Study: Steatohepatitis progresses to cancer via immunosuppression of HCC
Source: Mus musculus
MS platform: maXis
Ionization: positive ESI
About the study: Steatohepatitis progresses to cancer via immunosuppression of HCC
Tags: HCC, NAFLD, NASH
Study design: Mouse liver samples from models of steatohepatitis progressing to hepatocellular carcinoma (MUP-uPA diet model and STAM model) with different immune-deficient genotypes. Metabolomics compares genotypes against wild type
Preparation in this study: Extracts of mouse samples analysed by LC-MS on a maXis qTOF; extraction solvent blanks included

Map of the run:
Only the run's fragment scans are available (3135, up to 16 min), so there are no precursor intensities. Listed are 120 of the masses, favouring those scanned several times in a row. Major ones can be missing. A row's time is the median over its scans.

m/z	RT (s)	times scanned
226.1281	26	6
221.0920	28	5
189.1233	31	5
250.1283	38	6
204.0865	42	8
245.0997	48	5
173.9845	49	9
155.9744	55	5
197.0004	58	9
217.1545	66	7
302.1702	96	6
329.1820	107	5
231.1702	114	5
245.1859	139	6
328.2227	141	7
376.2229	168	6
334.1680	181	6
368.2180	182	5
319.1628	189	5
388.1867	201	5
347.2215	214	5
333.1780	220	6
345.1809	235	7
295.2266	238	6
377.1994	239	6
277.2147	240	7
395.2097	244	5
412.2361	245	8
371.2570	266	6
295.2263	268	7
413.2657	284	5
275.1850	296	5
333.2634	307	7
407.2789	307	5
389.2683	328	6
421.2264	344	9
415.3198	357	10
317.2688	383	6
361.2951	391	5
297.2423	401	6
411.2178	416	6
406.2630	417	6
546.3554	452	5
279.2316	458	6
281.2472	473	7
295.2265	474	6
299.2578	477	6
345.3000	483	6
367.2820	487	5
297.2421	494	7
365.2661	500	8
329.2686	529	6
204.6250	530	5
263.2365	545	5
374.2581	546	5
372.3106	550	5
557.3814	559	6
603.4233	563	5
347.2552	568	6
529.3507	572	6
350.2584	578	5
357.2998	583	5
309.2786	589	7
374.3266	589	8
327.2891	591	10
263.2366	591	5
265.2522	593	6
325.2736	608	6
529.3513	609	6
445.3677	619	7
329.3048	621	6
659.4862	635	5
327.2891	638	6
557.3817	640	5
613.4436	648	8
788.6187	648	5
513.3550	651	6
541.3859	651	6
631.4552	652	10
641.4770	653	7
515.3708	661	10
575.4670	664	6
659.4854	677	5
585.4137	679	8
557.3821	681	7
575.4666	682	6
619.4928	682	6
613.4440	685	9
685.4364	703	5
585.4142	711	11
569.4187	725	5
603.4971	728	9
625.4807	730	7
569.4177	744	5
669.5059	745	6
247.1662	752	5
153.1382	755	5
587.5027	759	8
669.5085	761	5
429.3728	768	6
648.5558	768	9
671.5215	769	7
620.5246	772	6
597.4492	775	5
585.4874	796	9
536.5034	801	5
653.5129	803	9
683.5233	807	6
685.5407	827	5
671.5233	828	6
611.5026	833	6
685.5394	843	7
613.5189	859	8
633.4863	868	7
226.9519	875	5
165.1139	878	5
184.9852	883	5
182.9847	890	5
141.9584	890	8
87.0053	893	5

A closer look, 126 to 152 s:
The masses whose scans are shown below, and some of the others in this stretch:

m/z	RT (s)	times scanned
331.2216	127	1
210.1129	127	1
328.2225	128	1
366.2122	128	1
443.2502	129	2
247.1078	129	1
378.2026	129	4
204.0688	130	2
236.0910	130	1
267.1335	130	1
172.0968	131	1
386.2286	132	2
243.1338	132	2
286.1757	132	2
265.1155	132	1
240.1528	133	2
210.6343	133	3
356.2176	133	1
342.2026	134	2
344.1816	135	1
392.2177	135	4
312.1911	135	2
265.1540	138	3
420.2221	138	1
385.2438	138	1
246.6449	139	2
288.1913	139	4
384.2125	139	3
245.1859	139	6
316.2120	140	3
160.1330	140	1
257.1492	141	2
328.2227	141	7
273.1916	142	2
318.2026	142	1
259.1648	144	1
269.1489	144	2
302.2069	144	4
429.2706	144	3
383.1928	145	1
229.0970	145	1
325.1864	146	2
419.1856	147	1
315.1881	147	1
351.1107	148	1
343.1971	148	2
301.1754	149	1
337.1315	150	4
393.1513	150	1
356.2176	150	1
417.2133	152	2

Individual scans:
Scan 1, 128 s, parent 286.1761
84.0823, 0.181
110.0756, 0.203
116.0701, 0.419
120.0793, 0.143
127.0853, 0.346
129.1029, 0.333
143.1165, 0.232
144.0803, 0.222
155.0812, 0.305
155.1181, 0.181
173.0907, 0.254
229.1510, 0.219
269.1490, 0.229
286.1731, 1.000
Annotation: Neutral losses: NH3 to 269.1490. Low-mass fragments fit 155.1181 C8H15N2O+, 129.1029 C6H13N2O+, 116.0701 C5H10NO2+.

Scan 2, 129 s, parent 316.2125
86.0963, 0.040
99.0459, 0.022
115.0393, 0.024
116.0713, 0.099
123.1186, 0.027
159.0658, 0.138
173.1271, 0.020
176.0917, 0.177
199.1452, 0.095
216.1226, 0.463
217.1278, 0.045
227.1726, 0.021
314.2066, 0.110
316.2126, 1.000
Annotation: Ion C16H30NO5+, likely [M+H]+ of C16H29NO5; structure open. Class: Fatty Acyls.
Ranked candidates for C16H29NO5 [M+H]+: 38% COC(=O)CCC(=O)OCCN1C(C)(C)CC(O)CC1(C)C; 16% C=C(CC(=O)OC)OOCCN1C(C)(C)CC(O)CC1(C)C; 46% something else
Fragment ions: m/z 86.0963 C5H12N+; m/z 115.0393 C5H7O3+; m/z 116.0713 C5H10NO2+; m/z 159.0658 C7H11O4+; m/z 176.0917 C7H14NO4+; m/z 216.1226 C10H18NO4+; m/z 316.2126 C16H30NO5+ precursor

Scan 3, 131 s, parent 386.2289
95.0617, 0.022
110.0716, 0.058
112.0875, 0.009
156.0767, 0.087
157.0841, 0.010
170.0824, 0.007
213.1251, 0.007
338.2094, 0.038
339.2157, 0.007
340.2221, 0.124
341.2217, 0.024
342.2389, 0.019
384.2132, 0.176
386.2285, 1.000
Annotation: Ion formula probably C18H32N3O6+. This scan alone may not settle the call.
Fragment ions: m/z 110.0716 C5H8N3+; m/z 112.0875 C5H10N3+; m/z 156.0767 C6H10N3O2+; m/z 338.2094 C17H28N3O4+; m/z 340.2221 C17H30N3O4+; m/z 342.2389 C17H32N3O4+; m/z 386.2285 C18H32N3O6+ precursor

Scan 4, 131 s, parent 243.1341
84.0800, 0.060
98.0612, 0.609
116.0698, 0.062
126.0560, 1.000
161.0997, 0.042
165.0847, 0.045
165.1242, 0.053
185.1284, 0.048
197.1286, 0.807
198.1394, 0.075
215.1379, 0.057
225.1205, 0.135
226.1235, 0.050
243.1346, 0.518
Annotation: Ion C11H19N2O4+, likely [M+H]+ of C11H18N2O4; structure open. Class: Carboxylic acids and derivatives. This scan alone may not settle the call.
Fragment ions: m/z 84.0800 C5H10N+; m/z 116.0698 C5H10NO2+; m/z 126.0560 C6H8NO2+; m/z 185.1284 C9H17N2O2+; m/z 197.1286 C10H17N2O2+; m/z 243.1346 C11H19N2O4+ precursor

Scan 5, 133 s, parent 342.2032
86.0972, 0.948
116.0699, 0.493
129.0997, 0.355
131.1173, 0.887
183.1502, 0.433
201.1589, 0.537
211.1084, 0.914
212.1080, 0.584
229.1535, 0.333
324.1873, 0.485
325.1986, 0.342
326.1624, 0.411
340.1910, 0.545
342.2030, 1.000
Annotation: Low-mass fragments fit 116.0699 C5H10NO2+, 86.0972 C5H12N+. Often a marker: 86.0972 (leucine or isoleucine immonium); isomers are possible.

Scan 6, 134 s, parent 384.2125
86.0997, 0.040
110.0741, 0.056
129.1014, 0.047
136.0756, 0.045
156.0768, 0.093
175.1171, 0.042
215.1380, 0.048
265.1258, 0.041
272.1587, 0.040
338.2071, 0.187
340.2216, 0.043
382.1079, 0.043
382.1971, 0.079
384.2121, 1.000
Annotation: Neutral losses: CO2 to 340.2216, CH2O2 to 338.2071. Low-mass fragments fit 156.0768 C6H10N3O2+.

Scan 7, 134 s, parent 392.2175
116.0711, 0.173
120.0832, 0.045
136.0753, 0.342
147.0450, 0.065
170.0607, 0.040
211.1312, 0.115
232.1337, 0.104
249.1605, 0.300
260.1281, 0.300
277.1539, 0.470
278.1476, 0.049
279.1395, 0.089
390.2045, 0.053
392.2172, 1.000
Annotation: Tentatively Leu-Tyr-Pro, CC(C)CC(N)C(=O)NC(Cc1ccc(O)cc1)C(=O)N1CCCC1C(=O)O or a related isomer (C20H29N3O5, [M+H]+). Class: Carboxylic acids and derivatives.
Ranked candidates for C20H29N3O5 [M+H]+: 8% Leu-Tyr-Pro, CC(C)CC(N)C(=O)NC(Cc1ccc(O)cc1)C(=O)N1CCCC1C(=O)O; 5% Ile-Tyr-Pro, CCC(C)C(N)C(=O)NC(Cc1ccc(O)cc1)C(=O)N1CCCC1C(=O)O; 4% Tyr-Ile-Pro, CCC(C)C(NC(=O)C(N)Cc1ccc(O)cc1)C(=O)N1CCCC1C(=O)O; 4% Tyr-Leu-Pro, CC(C)CC(NC(=O)C(N)Cc1ccc(O)cc1)C(=O)N1CCCC1C(=O)O; 3% NCCCCCC(=O)NC(Cc1ccc(O)cc1)C(=O)N1CCCC1C(=O)O (in silico); 76% something else
Fragment ions: m/z 116.0711 C5H10NO2+; m/z 136.0753 C8H10NO+; m/z 147.0450 C9H7O2+; m/z 170.0607 C11H8NO+; m/z 211.1312 C10H17N3O2+•; m/z 232.1337 C14H18NO2+; m/z 249.1605 C14H21N2O2+; m/z 260.1281 C15H18NO3+; m/z 277.1539 C15H21N2O3+; m/z 279.1395 C19H19O2+; m/z 392.2172 C20H30N3O5+ precursor

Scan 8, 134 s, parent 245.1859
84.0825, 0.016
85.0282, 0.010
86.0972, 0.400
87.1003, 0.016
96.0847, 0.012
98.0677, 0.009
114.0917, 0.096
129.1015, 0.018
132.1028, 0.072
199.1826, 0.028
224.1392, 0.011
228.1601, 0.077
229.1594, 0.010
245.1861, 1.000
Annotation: Ion C12H25N2O3+, likely [M+H]+ of C12H24N2O3; structure open. Class: Carboxylic acids and derivatives.
Ranked candidates for C12H24N2O3 [M+H]+: 22% 2-(6-aminohexanoylamino)-4-methylpentanoic acid, CC(C)CC(NC(=O)CCCCCN)C(=O)O; 8% 2-(6-aminohexanoylamino)-3-methylpentanoic acid, CCC(C)C(NC(=O)CCCCCN)C(=O)O; 7% N-(6-aminohexanoyl)-6-aminohexanoic acid, NCCCCCC(=O)NCCCCCC(=O)O; 63% something else
Fragment ions: m/z 86.0972 C5H12N+; m/z 114.0917 C6H12NO+; m/z 129.1015 C6H13N2O+; m/z 132.1028 C6H14NO2+; m/z 228.1601 C12H22NO3+; m/z 245.1861 C12H25N2O3+ precursor

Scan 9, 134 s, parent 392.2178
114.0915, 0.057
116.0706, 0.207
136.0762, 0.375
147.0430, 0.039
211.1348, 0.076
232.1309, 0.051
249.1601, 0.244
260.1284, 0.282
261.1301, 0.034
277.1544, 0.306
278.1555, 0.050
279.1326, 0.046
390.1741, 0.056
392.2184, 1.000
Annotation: Tentatively Leu-Tyr-Pro, CC(C)CC(N)C(=O)NC(Cc1ccc(O)cc1)C(=O)N1CCCC1C(=O)O or a related isomer (C20H29N3O5, [M+H]+). Class: Carboxylic acids and derivatives.
Ranked candidates for C20H29N3O5 [M+H]+: 8% Leu-Tyr-Pro, CC(C)CC(N)C(=O)NC(Cc1ccc(O)cc1)C(=O)N1CCCC1C(=O)O; 5% Ile-Tyr-Pro, CCC(C)C(N)C(=O)NC(Cc1ccc(O)cc1)C(=O)N1CCCC1C(=O)O; 4% Tyr-Ile-Pro, CCC(C)C(NC(=O)C(N)Cc1ccc(O)cc1)C(=O)N1CCCC1C(=O)O; 4% Tyr-Leu-Pro, CC(C)CC(NC(=O)C(N)Cc1ccc(O)cc1)C(=O)N1CCCC1C(=O)O; 3% NCCCCCC(=O)NC(Cc1ccc(O)cc1)C(=O)N1CCCC1C(=O)O (in silico); 76% something else
Fragment ions: m/z 114.0915 C6H12NO+; m/z 116.0706 C5H10NO2+; m/z 136.0762 C8H10NO+; m/z 147.0430 C7H5N3O+•; m/z 211.1348 C15H17N+•; m/z 249.1601 C14H21N2O2+; m/z 260.1284 C15H18NO3+; m/z 277.1544 C15H21N2O3+

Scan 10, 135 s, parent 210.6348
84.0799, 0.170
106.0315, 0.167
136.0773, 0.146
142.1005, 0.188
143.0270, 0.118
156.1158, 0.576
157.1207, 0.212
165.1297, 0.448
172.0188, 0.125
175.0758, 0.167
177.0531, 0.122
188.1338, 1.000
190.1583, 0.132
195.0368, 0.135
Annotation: Unknown.

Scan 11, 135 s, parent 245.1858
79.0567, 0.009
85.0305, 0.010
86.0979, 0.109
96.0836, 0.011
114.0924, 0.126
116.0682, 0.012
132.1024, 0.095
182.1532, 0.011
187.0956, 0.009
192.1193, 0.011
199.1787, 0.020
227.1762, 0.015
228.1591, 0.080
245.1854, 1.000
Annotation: Ion C12H25N2O3+, likely [M+H]+ of C12H24N2O3; structure open. Class: Carboxylic acids and derivatives. This scan alone may not settle the call.
Ranked candidates for C12H24N2O3 [M+H]+: 9% Leucylleucine, CC(C)CC(N)C(=O)NC(CC(C)C)C(=O)O; 5% H-Leu-Ile-OH, CCC(C)C(NC(=O)C(N)CC(C)C)C(=O)O; 86% something else
Fragment ions: m/z 114.0924 C6H12NO+; m/z 132.1024 C6H14NO2+; m/z 182.1532 C11H20NO+; m/z 227.1762 C12H23N2O2+; m/z 228.1591 C12H22NO3+; m/z 245.1854 C12H25N2O3+ precursor

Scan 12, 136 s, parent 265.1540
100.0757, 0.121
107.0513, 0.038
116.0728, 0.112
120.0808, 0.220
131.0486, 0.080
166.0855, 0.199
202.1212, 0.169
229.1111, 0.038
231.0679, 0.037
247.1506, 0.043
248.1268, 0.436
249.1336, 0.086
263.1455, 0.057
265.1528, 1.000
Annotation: Neutral losses: NH3 to 248.1268. Low-mass fragments fit 120.0808 C8H10N+. Often a marker: 120.0808 (phenylalanine immonium); isomers are possible.

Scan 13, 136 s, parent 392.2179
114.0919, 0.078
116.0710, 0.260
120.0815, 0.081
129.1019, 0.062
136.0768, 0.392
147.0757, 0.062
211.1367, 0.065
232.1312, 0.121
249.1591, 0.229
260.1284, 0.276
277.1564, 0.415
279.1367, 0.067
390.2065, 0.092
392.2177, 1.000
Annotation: Tentatively Leu-Tyr-Pro, CC(C)CC(N)C(=O)NC(Cc1ccc(O)cc1)C(=O)N1CCCC1C(=O)O or a related isomer (C20H29N3O5, [M+H]+). Class: Carboxylic acids and derivatives.
Ranked candidates for C20H29N3O5 [M+H]+: 8% Leu-Tyr-Pro, CC(C)CC(N)C(=O)NC(Cc1ccc(O)cc1)C(=O)N1CCCC1C(=O)O; 5% Ile-Tyr-Pro, CCC(C)C(N)C(=O)NC(Cc1ccc(O)cc1)C(=O)N1CCCC1C(=O)O; 4% Tyr-Ile-Pro, CCC(C)C(NC(=O)C(N)Cc1ccc(O)cc1)C(=O)N1CCCC1C(=O)O; 4% Tyr-Leu-Pro, CC(C)CC(NC(=O)C(N)Cc1ccc(O)cc1)C(=O)N1CCCC1C(=O)O; 3% NCCCCCC(=O)NC(Cc1ccc(O)cc1)C(=O)N1CCCC1C(=O)O (in silico); 76% something else
Fragment ions: m/z 114.0919 C6H12NO+; m/z 116.0710 C5H10NO2+; m/z 120.0815 C8H10N+; m/z 129.1019 C6H13N2O+; m/z 136.0768 C8H10NO+; m/z 147.0757 C5H11N2O3+; m/z 211.1367 C15H17N+•; m/z 249.1591 C14H21N2O2+; m/z 260.1284 C15H18NO3+; m/z 277.1564 C15H21N2O3+; m/z 392.2177 C20H30N3O5+ precursor

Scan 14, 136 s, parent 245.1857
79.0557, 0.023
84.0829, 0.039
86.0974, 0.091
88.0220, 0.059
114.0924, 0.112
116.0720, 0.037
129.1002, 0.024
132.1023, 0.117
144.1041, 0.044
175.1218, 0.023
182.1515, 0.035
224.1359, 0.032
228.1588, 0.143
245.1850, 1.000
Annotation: Ion C12H25N2O3+, likely [M+H]+ of C12H24N2O3; structure open.

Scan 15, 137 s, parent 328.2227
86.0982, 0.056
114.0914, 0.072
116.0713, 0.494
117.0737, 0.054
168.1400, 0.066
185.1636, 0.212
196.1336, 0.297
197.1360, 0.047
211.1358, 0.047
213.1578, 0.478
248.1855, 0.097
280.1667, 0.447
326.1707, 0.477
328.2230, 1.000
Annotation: Ion C16H30N3O4+, likely [M+H]+ of C16H29N3O4; structure open. This scan alone may not settle the call.
Ranked candidates for C16H29N3O4 [M+H]+: 11% Ile-Val-Pro, CCC(C)C(N)C(=O)NC(C(=O)N1CCCC1C(=O)O)C(C)C; 11% Val-Leu-Pro, CC(C)CC(NC(=O)C(N)C(C)C)C(=O)N1CCCC1C(=O)O; 11% Val-Ile-Pro, CCC(C)C(NC(=O)C(N)C(C)C)C(=O)N1CCCC1C(=O)O; 9% Leu-Val-Pro, CC(C)CC(N)C(=O)NC(C(=O)N1CCCC1C(=O)O)C(C)C; 58% something else
Fragment ions: m/z 114.0914 C6H12NO+; m/z 116.0713 C5H10NO2+; m/z 196.1336 C11H18NO2+; m/z 248.1855 C12H26NO4+; m/z 280.1667 C14H22N3O3+; m/z 328.2230 C16H30N3O4+ precursor

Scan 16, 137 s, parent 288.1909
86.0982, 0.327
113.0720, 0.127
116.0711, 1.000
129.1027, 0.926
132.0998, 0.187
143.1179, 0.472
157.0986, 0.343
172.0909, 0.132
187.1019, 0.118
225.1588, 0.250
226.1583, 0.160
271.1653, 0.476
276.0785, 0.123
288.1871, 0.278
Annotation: The ion is C13H26N3O4+.
Fragment ions: m/z 113.0720 C5H9N2O+; m/z 116.0711 C5H10NO2+; m/z 129.1027 C6H13N2O+; m/z 143.1179 C7H15N2O+; m/z 225.1588 C12H21N2O2+; m/z 271.1653 C13H23N2O4+

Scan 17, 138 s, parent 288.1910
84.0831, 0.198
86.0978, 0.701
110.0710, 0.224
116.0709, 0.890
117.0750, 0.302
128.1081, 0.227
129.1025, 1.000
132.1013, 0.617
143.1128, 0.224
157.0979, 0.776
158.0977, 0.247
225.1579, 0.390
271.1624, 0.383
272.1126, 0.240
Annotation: Ion formula probably C13H26N3O4+.

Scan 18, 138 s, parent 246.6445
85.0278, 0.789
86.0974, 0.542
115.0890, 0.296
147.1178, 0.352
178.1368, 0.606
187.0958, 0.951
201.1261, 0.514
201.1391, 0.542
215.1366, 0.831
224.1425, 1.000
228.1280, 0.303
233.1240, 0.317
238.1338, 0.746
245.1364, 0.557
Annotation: Unknown.

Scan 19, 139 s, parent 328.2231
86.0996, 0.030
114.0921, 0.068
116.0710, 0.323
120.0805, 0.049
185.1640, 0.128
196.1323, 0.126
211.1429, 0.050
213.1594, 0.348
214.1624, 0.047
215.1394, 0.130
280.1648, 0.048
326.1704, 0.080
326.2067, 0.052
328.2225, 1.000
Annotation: Tentatively Ile-Val-Pro, CCC(C)C(N)C(=O)NC(C(=O)N1CCCC1C(=O)O)C(C)C or a related isomer (C16H29N3O4, [M+H]+).
Ranked candidates for C16H29N3O4 [M+H]+: 6% Leu-Val-Pro, CC(C)CC(N)C(=O)NC(C(=O)N1CCCC1C(=O)O)C(C)C; 6% Ile-Val-Pro, CCC(C)C(N)C(=O)NC(C(=O)N1CCCC1C(=O)O)C(C)C; 88% something else
Fragment ions: m/z 114.0921 C6H12NO+; m/z 116.0710 C5H10NO2+; m/z 120.0805 C8H10N+; m/z 185.1640 C10H21N2O+; m/z 196.1323 C11H18NO2+; m/z 213.1594 C11H21N2O2+; m/z 215.1394 C10H19N2O3+; m/z 280.1648 C14H22N3O3+; m/z 328.2225 C16H30N3O4+ precursor

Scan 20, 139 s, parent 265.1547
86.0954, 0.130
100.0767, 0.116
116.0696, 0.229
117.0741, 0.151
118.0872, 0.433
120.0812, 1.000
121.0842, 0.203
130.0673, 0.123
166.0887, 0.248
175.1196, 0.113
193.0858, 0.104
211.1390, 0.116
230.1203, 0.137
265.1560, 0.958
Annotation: Ion C14H21N2O3+, likely [M+H]+ of C14H20N2O3; structure open. Class: Carboxylic acids and derivatives.
Ranked candidates for C14H20N2O3 [M+H]+: 15% 2-(5-aminopentanoylamino)-3-phenylpropanoic acid, NCCCCC(=O)NC(Cc1ccccc1)C(=O)O; 85% something else
Fragment ions: m/z 100.0767 C5H10NO+; m/z 118.0872 C5H12NO2+; m/z 120.0812 C8H10N+; m/z 193.0858 C11H13O3+; m/z 265.1560 C14H21N2O3+ precursor

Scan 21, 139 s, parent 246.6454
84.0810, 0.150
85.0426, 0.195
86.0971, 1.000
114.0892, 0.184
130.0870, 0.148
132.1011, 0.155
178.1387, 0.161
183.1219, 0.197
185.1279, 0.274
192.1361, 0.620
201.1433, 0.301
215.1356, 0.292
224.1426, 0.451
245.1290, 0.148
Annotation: No confident match or formula.

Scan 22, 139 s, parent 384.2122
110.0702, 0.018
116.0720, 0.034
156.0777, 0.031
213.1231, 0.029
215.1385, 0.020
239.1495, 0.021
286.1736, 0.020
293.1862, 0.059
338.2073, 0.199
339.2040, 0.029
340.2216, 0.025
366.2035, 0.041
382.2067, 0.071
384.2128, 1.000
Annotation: Ion formula probably C18H30N3O6+.
Fragment ions: m/z 156.0777 C6H10N3O2+; m/z 213.1231 C10H17N2O3+; m/z 215.1385 C10H19N2O3+; m/z 239.1495 C10H23O6+; m/z 293.1862 C16H25N2O3+; m/z 338.2073 C17H28N3O4+; m/z 340.2216 C17H30N3O4+; m/z 366.2035 C18H28N3O5+; m/z 384.2128 C18H30N3O6+ precursor

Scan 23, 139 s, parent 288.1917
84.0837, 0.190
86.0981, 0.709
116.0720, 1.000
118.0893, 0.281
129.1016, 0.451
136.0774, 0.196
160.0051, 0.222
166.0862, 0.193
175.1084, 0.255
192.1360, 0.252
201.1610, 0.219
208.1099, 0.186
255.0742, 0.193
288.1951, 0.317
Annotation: The ion is C13H26N3O4+. This scan alone may not settle the call.

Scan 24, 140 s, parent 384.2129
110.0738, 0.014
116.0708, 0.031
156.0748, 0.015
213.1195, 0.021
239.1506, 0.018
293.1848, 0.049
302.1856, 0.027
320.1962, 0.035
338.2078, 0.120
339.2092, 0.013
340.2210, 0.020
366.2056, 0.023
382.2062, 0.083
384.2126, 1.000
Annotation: Ion formula probably C18H30N3O6+. This ion alone may not settle the call.
Fragment ions: m/z 116.0708 C5H10NO2+; m/z 239.1506 C13H21NO3+•; m/z 293.1848 C16H25N2O3+; m/z 302.1856 C17H24N3O2+; m/z 320.1962 C17H26N3O3+; m/z 338.2078 C17H28N3O4+; m/z 384.2126 C18H30N3O6+ precursor

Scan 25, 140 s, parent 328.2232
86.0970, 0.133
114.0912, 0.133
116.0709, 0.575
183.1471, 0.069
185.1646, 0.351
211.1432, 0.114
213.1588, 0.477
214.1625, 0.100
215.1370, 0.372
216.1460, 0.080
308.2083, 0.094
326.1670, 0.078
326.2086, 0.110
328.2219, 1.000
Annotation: Ion C16H30N3O4+, likely [M+H]+ of C16H29N3O4; structure open. Class: Carboxylic acids and derivatives.
Ranked candidates for C16H29N3O4 [M+H]+: 14% Ile-Val-Pro, CCC(C)C(N)C(=O)NC(C(=O)N1CCCC1C(=O)O)C(C)C; 13% Leu-Val-Pro, CC(C)CC(N)C(=O)NC(C(=O)N1CCCC1C(=O)O)C(C)C; 10% Val-Leu-Pro, CC(C)CC(NC(=O)C(N)C(C)C)C(=O)N1CCCC1C(=O)O; 10% Val-Ile-Pro, CCC(C)C(NC(=O)C(N)C(C)C)C(=O)N1CCCC1C(=O)O; 53% something else
Fragment ions: m/z 86.0970 C5H12N+; m/z 114.0912 C6H12NO+; m/z 116.0709 C5H10NO2+; m/z 185.1646 C10H21N2O+; m/z 211.1432 C11H19N2O2+; m/z 213.1588 C11H21N2O2+; m/z 328.2219 C16H30N3O4+ precursor

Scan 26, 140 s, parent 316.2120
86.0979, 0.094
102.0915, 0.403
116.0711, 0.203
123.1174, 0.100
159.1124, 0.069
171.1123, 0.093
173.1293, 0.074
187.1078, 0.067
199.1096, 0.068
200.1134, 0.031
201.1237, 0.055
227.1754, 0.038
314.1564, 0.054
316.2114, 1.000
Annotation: Ion C16H30NO5+, likely [M+H]+ of C16H29NO5; structure open. This scan alone may not settle the call.
Ranked candidates for C16H29NO5 [M+H]+: 28% COC(=O)CCC(=O)OCCN1C(C)(C)CC(O)CC1(C)C; 11% C=C(CC(=O)OC)OOCCN1C(C)(C)CC(O)CC1(C)C; 61% something else
Fragment ions: m/z 102.0915 C5H12NO+; m/z 116.0711 C5H10NO2+; m/z 123.1174 C9H15+; m/z 316.2114 C16H30NO5+ precursor

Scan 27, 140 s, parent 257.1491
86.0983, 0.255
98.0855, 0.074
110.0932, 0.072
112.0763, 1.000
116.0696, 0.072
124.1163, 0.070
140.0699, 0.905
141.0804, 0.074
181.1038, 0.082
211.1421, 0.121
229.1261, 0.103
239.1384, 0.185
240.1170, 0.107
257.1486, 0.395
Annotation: The ion is C12H21N2O4+.
Fragment ions: m/z 112.0763 C6H10NO+; m/z 140.0699 C7H10NO2+; m/z 239.1384 C12H19N2O3+; m/z 257.1486 C12H21N2O4+ precursor

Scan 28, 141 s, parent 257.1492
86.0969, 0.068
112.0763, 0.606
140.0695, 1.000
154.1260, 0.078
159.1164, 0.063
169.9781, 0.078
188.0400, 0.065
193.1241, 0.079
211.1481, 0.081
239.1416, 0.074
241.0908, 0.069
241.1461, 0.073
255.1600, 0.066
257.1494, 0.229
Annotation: Ion formula probably C12H21N2O4+.

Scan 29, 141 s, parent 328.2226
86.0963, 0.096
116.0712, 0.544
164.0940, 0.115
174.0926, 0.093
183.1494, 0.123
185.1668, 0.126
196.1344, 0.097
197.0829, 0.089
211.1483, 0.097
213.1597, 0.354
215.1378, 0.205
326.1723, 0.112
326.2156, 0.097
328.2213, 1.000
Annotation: Ion formula probably C16H30N3O4+.
Ranked candidates for C16H29N3O4 [M+H]+: 14% Ile-Val-Pro, CCC(C)C(N)C(=O)NC(C(=O)N1CCCC1C(=O)O)C(C)C; 11% Leu-Val-Pro, CC(C)CC(N)C(=O)NC(C(=O)N1CCCC1C(=O)O)C(C)C; 10% Val-Ile-Pro, CCC(C)C(NC(=O)C(N)C(C)C)C(=O)N1CCCC1C(=O)O; 8% Val-Leu-Pro, CC(C)CC(NC(=O)C(N)C(C)C)C(=O)N1CCCC1C(=O)O; 57% something else
Fragment ions: m/z 86.0963 C5H12N+; m/z 116.0712 C5H10NO2+; m/z 164.0940 C9H12N2O+•; m/z 183.1494 C10H19N2O+; m/z 196.1344 C11H18NO2+; m/z 213.1597 C11H21N2O2+; m/z 328.2213 C16H30N3O4+ precursor

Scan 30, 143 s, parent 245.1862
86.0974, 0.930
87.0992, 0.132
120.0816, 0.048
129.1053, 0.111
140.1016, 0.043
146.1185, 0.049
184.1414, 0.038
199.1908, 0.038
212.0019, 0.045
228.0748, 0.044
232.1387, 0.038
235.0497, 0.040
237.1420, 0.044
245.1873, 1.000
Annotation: Ion C12H25N2O3+, likely [M+H]+ of C12H24N2O3; structure open. Class: Carboxylic acids and derivatives.
Ranked candidates for C12H24N2O3 [M+H]+: 7% Leucylleucine, CC(C)CC(N)C(=O)NC(CC(C)C)C(=O)O; 5% H-Leu-Ile-OH, CCC(C)C(NC(=O)C(N)CC(C)C)C(=O)O; 88% something else
Fragment ions: m/z 86.0974 C5H12N+; m/z 120.0816 C8H10N+; m/z 146.1185 C7H16NO2+; m/z 245.1873 C12H25N2O3+ precursor

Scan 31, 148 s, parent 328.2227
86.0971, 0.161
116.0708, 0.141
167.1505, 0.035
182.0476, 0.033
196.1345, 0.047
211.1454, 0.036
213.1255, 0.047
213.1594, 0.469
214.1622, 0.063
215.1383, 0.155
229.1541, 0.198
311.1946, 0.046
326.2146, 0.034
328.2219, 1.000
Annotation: Ion C16H30N3O4+, likely [M+H]+ of C16H29N3O4; structure open. Class: Carboxylic acids and derivatives.
Ranked candidates for C16H29N3O4 [M+H]+: 6% Leu-Val-Pro, CC(C)CC(N)C(=O)NC(C(=O)N1CCCC1C(=O)O)C(C)C; 4% Ile-Val-Pro, CCC(C)C(N)C(=O)NC(C(=O)N1CCCC1C(=O)O)C(C)C; 3% Val-Leu-Pro, CC(C)CC(NC(=O)C(N)C(C)C)C(=O)N1CCCC1C(=O)O; 87% something else
Fragment ions: m/z 86.0971 C5H12N+; m/z 116.0708 C5H10NO2+; m/z 211.1454 C11H19N2O2+; m/z 213.1594 C11H21N2O2+; m/z 215.1383 C10H19N2O3+; m/z 229.1541 C11H21N2O3+; m/z 328.2219 C16H30N3O4+ precursor

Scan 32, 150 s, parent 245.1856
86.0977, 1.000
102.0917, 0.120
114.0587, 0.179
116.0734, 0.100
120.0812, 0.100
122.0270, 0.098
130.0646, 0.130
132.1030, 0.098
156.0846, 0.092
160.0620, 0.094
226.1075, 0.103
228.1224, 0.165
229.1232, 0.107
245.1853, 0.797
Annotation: Ion formula probably C12H25N2O3+.

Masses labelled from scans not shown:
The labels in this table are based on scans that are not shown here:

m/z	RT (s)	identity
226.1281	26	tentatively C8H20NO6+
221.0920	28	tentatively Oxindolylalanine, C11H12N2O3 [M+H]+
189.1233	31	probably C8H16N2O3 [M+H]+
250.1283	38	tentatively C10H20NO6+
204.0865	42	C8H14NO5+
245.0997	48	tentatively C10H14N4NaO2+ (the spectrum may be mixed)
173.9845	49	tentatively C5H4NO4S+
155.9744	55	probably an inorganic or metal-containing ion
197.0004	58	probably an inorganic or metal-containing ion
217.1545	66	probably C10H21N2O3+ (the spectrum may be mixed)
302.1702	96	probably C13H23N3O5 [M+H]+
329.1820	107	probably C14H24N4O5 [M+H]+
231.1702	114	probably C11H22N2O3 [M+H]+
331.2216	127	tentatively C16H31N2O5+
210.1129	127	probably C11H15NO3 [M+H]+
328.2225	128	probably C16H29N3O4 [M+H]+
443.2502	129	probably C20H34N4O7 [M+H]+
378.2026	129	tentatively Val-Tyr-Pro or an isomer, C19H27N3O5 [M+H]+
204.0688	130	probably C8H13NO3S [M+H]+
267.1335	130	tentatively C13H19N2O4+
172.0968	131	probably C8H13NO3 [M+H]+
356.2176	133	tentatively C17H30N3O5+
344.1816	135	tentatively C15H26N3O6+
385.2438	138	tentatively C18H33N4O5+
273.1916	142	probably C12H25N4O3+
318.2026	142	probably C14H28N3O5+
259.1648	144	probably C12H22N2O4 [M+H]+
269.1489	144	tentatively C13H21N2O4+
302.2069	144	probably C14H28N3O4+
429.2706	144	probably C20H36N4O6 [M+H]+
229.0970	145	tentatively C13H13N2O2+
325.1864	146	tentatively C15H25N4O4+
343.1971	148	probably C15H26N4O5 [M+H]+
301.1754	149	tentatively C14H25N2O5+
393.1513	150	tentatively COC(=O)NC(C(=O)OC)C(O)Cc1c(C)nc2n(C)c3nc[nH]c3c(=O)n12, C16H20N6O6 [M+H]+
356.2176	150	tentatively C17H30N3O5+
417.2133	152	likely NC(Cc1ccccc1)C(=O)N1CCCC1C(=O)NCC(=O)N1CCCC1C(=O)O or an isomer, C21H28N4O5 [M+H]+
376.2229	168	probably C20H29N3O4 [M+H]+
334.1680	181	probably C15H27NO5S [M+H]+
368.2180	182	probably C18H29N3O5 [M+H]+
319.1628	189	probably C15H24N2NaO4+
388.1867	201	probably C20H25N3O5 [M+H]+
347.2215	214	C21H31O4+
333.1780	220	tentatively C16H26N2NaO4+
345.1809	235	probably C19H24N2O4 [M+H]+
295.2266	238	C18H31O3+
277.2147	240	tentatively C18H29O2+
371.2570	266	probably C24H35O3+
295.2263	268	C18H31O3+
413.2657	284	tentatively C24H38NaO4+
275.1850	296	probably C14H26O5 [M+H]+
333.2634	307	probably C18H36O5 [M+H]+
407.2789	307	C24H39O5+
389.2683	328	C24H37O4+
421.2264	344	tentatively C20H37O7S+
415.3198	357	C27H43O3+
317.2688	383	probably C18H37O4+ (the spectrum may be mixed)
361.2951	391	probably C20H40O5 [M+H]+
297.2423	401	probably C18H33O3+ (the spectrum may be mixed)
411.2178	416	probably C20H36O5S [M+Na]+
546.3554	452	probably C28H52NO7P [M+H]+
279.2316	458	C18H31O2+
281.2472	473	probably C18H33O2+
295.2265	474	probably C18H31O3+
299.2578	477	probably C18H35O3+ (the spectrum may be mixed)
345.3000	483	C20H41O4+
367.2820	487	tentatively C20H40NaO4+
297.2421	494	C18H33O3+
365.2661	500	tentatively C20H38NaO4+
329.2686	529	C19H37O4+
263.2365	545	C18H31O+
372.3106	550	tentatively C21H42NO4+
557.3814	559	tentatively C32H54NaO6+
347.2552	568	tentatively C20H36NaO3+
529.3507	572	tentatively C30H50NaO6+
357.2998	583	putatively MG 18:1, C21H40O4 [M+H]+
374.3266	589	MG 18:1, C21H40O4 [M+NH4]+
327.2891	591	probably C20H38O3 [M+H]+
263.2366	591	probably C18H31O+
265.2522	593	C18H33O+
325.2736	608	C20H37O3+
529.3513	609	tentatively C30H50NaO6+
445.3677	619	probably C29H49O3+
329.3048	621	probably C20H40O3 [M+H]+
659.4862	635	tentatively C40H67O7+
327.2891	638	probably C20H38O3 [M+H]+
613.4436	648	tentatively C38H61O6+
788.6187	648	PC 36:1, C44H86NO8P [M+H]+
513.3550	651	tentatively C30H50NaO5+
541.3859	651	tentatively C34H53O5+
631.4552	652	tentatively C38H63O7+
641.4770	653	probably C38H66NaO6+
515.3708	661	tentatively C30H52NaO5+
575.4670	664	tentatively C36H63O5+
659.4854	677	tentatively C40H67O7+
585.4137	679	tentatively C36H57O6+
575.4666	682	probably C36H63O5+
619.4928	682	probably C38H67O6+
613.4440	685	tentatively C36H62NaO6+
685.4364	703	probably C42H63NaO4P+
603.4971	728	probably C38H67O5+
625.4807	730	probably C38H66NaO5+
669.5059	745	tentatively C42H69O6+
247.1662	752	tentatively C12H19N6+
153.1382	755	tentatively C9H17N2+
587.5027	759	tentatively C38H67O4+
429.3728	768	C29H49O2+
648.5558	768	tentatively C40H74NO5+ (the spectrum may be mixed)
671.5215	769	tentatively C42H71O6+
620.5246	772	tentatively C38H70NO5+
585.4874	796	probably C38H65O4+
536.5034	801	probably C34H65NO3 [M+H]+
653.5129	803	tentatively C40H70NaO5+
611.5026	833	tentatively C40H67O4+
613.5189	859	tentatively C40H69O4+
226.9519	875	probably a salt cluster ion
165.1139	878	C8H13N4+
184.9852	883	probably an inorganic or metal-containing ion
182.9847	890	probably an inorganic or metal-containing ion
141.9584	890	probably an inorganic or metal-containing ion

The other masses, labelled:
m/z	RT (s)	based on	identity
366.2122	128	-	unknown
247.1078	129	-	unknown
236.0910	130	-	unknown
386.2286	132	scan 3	tentatively C18H32N3O6+
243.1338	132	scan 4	probably C11H18N2O4 [M+H]+
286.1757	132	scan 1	unknown
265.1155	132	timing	probably [M+Na]+ of the molecule that gives 243.1338 (C11H18N2O4)
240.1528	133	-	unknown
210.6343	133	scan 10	unknown
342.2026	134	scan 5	unknown
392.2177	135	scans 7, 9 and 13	tentatively Leu-Tyr-Pro or an isomer, C20H29N3O5 [M+H]+
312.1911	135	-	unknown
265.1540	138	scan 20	probably C14H20N2O3 [M+H]+
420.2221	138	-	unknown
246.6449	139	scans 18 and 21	unknown
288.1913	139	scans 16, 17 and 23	C13H26N3O4+
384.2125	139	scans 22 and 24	tentatively C18H30N3O6+
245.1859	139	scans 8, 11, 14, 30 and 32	probably C12H24N2O3 [M+H]+
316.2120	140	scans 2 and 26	probably C16H29NO5 [M+H]+
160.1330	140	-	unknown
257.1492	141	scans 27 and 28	C12H21N2O4+
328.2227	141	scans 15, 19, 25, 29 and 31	tentatively Ile-Val-Pro or an isomer, C16H29N3O4 [M+H]+
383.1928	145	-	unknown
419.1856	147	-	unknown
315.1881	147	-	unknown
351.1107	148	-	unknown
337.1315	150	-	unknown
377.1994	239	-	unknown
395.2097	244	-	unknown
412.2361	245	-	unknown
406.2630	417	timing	probably [M+NH4]+ of the molecule that gives 411.2178 (C20H36O5S)
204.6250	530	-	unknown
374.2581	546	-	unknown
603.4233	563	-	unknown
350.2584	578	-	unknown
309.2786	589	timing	probably [M+H-H2O]+ of the molecule that gives 327.2891 (C20H38O3)
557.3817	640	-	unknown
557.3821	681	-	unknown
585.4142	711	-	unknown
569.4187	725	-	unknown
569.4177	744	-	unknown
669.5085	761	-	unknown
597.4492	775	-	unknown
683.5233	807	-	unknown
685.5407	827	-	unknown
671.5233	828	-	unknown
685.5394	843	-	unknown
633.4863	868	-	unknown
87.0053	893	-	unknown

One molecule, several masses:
- At 132 s, 2 masses probably come from one molecule, C11H18N2O4: 243.1338 [M+H]+ and 265.1155 [M+Na]+.
- At 416 s, 2 masses probably come from one molecule, C20H36O5S: 411.2178 [M+Na]+ and 406.2630 [M+NH4]+.
- At 591 s, 2 masses probably come from one molecule, C20H38O3: 327.2891 [M+H]+ and 309.2786 [M+H-H2O]+.